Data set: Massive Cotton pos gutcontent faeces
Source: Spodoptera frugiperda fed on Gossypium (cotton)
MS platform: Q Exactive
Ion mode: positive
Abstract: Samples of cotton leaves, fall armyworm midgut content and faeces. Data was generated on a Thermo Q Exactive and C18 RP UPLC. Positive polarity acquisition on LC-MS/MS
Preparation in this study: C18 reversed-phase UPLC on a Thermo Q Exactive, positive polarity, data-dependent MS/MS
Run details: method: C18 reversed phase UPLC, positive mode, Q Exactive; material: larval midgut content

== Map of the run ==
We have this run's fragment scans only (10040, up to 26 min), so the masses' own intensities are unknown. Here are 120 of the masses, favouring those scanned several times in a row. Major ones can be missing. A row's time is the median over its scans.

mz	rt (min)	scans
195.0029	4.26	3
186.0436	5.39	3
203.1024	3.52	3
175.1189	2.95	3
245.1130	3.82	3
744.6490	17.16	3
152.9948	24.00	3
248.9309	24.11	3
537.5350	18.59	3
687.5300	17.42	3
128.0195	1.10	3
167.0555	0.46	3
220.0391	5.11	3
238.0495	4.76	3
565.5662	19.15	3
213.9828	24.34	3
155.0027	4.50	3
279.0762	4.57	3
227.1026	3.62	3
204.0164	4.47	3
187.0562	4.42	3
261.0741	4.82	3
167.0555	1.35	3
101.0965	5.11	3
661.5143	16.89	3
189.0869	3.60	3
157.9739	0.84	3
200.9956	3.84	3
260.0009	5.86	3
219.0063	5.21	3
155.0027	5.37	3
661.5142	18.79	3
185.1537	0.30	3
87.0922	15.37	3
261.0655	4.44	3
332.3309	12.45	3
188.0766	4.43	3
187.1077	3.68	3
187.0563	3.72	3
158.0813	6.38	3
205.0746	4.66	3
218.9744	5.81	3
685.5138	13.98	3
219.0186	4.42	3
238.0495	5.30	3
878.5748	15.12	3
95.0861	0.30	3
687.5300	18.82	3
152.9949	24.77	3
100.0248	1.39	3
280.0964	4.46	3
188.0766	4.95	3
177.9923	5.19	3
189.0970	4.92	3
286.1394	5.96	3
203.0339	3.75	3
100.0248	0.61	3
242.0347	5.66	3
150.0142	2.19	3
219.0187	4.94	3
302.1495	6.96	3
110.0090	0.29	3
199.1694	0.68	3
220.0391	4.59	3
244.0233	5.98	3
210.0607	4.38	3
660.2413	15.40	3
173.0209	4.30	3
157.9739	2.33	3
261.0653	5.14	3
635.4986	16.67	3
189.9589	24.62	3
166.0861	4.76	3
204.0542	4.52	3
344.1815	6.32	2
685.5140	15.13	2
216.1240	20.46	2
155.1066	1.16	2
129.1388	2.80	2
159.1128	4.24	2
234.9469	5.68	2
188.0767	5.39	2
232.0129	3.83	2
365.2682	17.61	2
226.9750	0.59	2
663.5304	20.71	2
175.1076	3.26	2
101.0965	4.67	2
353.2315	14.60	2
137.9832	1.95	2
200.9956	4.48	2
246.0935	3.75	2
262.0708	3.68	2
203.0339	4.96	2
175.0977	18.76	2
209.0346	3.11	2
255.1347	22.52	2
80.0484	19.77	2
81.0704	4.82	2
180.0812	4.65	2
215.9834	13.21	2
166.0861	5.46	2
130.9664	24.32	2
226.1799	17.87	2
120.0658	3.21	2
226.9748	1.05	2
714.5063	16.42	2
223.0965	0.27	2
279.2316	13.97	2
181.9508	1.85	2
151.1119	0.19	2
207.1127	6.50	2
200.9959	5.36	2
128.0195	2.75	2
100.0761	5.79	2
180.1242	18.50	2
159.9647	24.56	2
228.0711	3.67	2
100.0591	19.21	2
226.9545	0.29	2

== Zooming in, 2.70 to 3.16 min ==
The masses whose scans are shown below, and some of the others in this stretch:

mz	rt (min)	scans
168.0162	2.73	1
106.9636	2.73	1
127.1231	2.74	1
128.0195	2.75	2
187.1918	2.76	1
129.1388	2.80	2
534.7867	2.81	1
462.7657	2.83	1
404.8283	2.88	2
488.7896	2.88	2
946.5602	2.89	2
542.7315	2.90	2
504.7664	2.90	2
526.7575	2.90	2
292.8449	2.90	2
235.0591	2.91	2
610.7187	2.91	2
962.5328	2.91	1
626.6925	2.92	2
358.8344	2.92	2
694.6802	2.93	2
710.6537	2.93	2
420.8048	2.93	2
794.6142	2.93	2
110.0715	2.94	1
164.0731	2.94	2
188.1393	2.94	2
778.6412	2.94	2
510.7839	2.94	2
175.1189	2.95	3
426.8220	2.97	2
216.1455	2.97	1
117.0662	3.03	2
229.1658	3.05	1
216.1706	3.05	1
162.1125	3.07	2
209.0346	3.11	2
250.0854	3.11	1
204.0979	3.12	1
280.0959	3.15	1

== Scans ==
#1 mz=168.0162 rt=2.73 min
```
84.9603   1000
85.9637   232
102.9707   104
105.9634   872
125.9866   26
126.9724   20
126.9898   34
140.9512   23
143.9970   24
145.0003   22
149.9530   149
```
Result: Likely inorganic or metal-containing ion.

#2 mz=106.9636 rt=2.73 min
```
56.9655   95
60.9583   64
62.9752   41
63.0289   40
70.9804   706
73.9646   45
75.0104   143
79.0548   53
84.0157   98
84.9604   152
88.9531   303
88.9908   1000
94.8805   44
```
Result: Precursor loses H2O to 88.9531.

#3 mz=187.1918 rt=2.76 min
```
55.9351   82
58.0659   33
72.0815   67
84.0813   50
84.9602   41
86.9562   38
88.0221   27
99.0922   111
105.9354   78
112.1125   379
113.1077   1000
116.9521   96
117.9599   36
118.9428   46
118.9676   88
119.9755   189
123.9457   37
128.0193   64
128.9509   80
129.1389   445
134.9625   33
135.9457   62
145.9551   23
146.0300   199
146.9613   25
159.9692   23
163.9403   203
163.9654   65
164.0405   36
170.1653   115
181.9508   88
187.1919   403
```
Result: Likely formula C9H22N4 ([M+H]+, ion C9H23N4+).
Assigned peaks:
  72.0815: C4H10N+ (C5H13N3 lost)
  84.0813: C5H10N+ (C4H13N3 lost)
  99.0922: C5H11N2+ (C4H12N2 lost)
  112.1125: C7H14N+ (C2H9N3 lost)
  113.1077: C6H13N2+ (C3H10N2 lost)
  129.1389: C7H17N2+ (C2H6N2 lost)
  170.1653: C9H20N3+ (NH3 lost)
  187.1919: C9H23N4+ precursor

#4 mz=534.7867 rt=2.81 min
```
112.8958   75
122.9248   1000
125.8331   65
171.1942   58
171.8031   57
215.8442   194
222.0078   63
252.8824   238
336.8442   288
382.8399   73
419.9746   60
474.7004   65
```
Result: Likely inorganic or metal-containing ion.

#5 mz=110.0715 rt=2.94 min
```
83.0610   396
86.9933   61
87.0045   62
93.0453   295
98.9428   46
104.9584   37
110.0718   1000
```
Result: Composition C5H8N3+; not identified further. May be an in-source fragment.
Assigned peaks:
  83.0610: C4H7N2+ (HCN lost)
  93.0453: C5H5N2+ (NH3 lost)
  110.0718: C5H8N3+ precursor

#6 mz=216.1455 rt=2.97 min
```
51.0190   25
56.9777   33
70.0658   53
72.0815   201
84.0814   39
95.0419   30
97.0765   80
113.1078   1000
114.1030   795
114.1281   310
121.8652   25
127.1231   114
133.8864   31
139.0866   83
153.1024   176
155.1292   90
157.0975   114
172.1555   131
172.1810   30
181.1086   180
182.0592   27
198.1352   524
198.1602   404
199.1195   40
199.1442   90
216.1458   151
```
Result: Composition C8H18N5O2+; not identified further.
Assigned peaks:
  70.0658: C4H8N+ (C4H10N4O2 lost)
  72.0815: C4H10N+ (C4H8N4O2 lost)
  97.0765: C5H9N2+ (C3H9N3O2 lost)
  113.1078: C6H13N2+ (C2H5N3O2 lost)
  114.1030: C5H12N3+ (C3H6N2O2 lost)
  127.1231: C7H15N2+ (CH3N3O2 lost)
  139.0866: C7H11N2O+ (CH7N3O lost)
  155.1292: C7H15N4+ (CH3NO2 lost)
  157.0975: C7H13N2O2+ (CH5N3 lost)
  172.1555: C7H18N5+ (CO2 lost)
  181.1086: C8H13N4O+ (H2O + NH3 lost)
  198.1352: C8H16N5O+ (H2O lost)
  216.1458: C8H18N5O2+ precursor

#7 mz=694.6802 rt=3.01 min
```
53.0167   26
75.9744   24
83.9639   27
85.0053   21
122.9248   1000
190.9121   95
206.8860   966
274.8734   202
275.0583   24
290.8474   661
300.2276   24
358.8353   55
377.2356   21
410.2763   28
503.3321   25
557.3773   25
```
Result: Likely inorganic or metal-containing ion.

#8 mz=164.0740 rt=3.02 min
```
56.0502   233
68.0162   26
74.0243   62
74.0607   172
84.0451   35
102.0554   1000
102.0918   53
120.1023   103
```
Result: C6H14NO2S, seen as [M]+. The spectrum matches S-methylmethionine, C[S+](C)CCC(N)C(=O)O (MSI level 2).
Assigned peaks:
  56.0502: C3H6N+ (C3H8O2S lost)
  74.0243: C2H4NO2+ (C4H10S lost)
  74.0607: C3H8NO+ (C3H6OS lost)
  84.0451: C4H6NO+
  102.0554: C4H8NO2+ (piece *CCC(N)C(=O)O)

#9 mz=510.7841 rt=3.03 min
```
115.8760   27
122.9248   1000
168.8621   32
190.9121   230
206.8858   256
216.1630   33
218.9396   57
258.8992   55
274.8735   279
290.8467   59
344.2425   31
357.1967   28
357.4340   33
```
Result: Likely inorganic or metal-containing ion.

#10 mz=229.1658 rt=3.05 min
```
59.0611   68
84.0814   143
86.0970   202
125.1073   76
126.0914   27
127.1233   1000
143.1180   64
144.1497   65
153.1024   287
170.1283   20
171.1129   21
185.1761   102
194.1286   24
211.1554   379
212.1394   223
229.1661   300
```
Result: Likely formula C10H20N4O2 ([M+H]+, ion C10H21N4O2+).
Structure candidates for C10H20N4O2 [M+H]+, most likely first:
  CC(N)=NCCCCC(N=C(C)N)C(=O)O (in silico): 15%
  not listed: 85%
Assigned peaks:
  59.0611: C2H7N2+ (C8H14N2O2 lost)
  84.0814: C5H10N+ (C5H11N3O2 lost)
  86.0970: C5H12N+ (C5H9N3O2 lost)
  125.1073: C7H13N2+ (C3H8N2O2 lost)
  127.1233: C7H15N2+ (C3H6N2O2 lost)
  143.1180: C7H15N2O+ (C3H6N2O lost)
  144.1497: C7H18N3+ (C3H3NO2 lost)
  153.1024: C8H13N2O+ (C2H8N2O lost)
  185.1761: C9H21N4+ (CO2 lost)
  211.1554: C10H19N4O+ (H2O lost)
  212.1394: C10H18N3O2+ (NH3 lost)
  229.1661: C10H21N4O2+ precursor

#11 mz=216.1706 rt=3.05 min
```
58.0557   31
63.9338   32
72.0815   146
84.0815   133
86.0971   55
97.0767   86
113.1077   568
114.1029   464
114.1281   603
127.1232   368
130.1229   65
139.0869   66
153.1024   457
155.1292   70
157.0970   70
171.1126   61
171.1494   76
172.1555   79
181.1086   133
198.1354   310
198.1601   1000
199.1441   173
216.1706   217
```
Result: Tentative composition C10H22N3O2+.
Assigned peaks:
  72.0815: C4H10N+ (C6H12N2O2 lost)
  84.0815: C5H10N+ (C5H12N2O2 lost)
  86.0971: C5H12N+ (C5H10N2O2 lost)
  97.0767: C5H9N2+ (C5H13NO2 lost)
  113.1077: C6H13N2+ (C4H9NO2 lost)
  114.1029: C5H12N3+ (C5H10O2 lost)
  114.1281: C7H16N+ (C3H6N2O2 lost)
  127.1232: C7H15N2+ (C3H7NO2 lost)
  130.1229: C7H16NO+ (C3H6N2O lost)
  139.0869: C7H11N2O+
  153.1024: C8H13N2O+
  157.0970: C7H13N2O2+ (C3H9N lost)
  171.1126: C8H15N2O2+ (C2H7N lost)
  171.1494: C9H19N2O+ (CH3NO lost)
  198.1601: C10H20N3O+ (H2O lost)
  199.1441: C10H19N2O2+ (NH3 lost)
  216.1706: C10H22N3O2+ precursor

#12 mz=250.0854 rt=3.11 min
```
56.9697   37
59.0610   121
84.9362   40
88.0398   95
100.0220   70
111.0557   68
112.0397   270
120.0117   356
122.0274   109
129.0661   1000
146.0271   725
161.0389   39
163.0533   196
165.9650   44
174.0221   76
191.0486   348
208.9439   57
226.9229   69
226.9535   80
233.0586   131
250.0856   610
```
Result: Likely formula C8H15N3O4S ([M+H]+, ion C8H16N3O4S+).
Structure candidates for C8H15N3O4S [M+H]+, most likely first:
  CC(N)=NC(CSCC(N)C(=O)O)C(=O)O (in silico): 19%
  not listed: 81%
Assigned peaks:
  59.0610: C2H7N2+ (C6H9NO4S lost)
  88.0398: C3H6NO2+ (C5H10N2O2S lost)
  100.0220: C4H6NS+ (C4H10N2O4 lost)
  111.0557: C5H7N2O+ (C3H9NO3S lost)
  112.0397: C5H6NO2+ (C3H10N2O2S lost)
  120.0117: C3H6NO2S+ (C5H10N2O2 lost)
  122.0274: C3H8NO2S+ (C5H8N2O2 lost)
  129.0661: C5H9N2O2+ (C3H7NO2S lost)
  146.0271: C5H8NO2S+ (C3H8N2O2 lost)
  163.0533: C5H11N2O2S+ (C3H5NO2 lost)
  174.0221: C6H8NO3S+ (C2H8N2O lost)
  191.0486: C6H11N2O3S+ (C2H5NO lost)
  250.0856: C8H16N3O4S+ precursor

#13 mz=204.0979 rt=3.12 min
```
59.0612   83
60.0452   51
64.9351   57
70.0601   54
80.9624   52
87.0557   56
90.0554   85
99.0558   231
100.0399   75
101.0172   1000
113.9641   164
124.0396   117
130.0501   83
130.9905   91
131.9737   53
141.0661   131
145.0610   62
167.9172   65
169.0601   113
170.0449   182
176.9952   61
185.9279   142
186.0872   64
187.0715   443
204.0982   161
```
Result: Likely formula C7H13N3O4 ([M+H]+, ion C7H14N3O4+).

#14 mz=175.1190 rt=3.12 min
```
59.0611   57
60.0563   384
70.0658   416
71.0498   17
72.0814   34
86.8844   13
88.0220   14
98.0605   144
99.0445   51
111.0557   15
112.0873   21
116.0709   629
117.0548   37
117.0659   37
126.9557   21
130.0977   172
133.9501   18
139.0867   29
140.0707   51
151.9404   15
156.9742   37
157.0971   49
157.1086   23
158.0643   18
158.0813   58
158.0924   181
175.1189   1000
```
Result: Formula C6H14N4O2, ion [M+H]+. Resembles Arginine (N=C(N)NCCCC(N)C(=O)O) but not peak for peak; possibly an isomer.
Assigned peaks:
  70.0658: C4H8N+ (C2H7N3O2 lost)
  72.0814: C4H10N+ (C2H5N3O2 lost)
  112.0873: C5H10N3+ (CH5NO2 lost)
  116.0709: C5H10NO2+ (CH5N3 lost)
  130.0977: C5H12N3O+ (CH3NO lost)
  157.1086: C6H13N4O+ (H2O lost)
  158.0924: C6H12N3O2+ (NH3 lost)
  175.1189: C6H15N4O2+ precursor

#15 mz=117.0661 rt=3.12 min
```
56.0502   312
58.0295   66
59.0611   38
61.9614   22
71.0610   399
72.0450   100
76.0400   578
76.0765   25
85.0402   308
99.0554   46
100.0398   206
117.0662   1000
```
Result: Composition C4H9N2O2+; not identified further. Class: Carboxylic acids and derivatives.
Assigned peaks:
  56.0502: C3H6N+ (CH3NO2 lost)
  58.0295: C2H4NO+ (C2H5NO lost)
  59.0611: C2H7N2+ (C2H2O2 lost)
  71.0610: C3H7N2+ (CH2O2 lost)
  72.0450: C3H6NO+ (CH3NO lost)
  76.0400: C2H6NO2+ (C2H3N lost)
  85.0402: C3H5N2O+ (CH4O lost)
  99.0554: C4H7N2O+ (H2O lost)
  100.0398: C4H6NO2+ (NH3 lost)
  117.0662: C4H9N2O2+ precursor

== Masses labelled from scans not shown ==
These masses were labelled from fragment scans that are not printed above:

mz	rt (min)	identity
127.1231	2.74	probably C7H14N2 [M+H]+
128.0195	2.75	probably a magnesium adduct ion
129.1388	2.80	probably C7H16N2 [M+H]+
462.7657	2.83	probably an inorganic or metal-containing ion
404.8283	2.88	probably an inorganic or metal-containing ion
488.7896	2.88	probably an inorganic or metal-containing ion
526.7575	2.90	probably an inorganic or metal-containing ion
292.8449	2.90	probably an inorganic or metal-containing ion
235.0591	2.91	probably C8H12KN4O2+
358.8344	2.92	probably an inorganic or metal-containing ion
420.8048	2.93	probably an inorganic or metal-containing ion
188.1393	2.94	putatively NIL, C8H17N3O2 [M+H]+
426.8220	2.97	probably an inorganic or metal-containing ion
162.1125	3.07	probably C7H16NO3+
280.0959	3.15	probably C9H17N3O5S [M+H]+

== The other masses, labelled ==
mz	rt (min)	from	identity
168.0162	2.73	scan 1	probably an inorganic or metal-containing ion
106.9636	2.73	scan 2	not assigned
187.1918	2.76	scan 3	probably C9H22N4 [M+H]+
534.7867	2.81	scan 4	probably an inorganic or metal-containing ion
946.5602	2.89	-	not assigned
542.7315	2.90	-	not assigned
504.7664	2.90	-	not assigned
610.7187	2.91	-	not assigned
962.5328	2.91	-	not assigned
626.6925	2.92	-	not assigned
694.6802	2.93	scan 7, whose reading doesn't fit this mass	not assigned
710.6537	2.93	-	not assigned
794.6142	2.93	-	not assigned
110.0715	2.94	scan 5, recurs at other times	C5H8N3+ (perhaps background, or a peak's tail)
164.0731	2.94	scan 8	putatively S-methylmethionine, C6H14NO2S [M]+
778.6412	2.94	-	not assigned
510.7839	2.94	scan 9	probably an inorganic or metal-containing ion
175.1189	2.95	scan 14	tentatively Arginine or an isomer, C6H14N4O2 [M+H]+
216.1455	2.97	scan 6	C8H18N5O2+
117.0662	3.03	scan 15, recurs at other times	C4H9N2O2+ (perhaps background, or a peak's tail)
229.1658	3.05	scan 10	probably C10H20N4O2 [M+H]+
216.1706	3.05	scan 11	tentatively C10H22N3O2+
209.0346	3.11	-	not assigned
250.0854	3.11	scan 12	probably C8H15N3O4S [M+H]+
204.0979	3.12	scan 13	probably C7H13N3O4 [M+H]+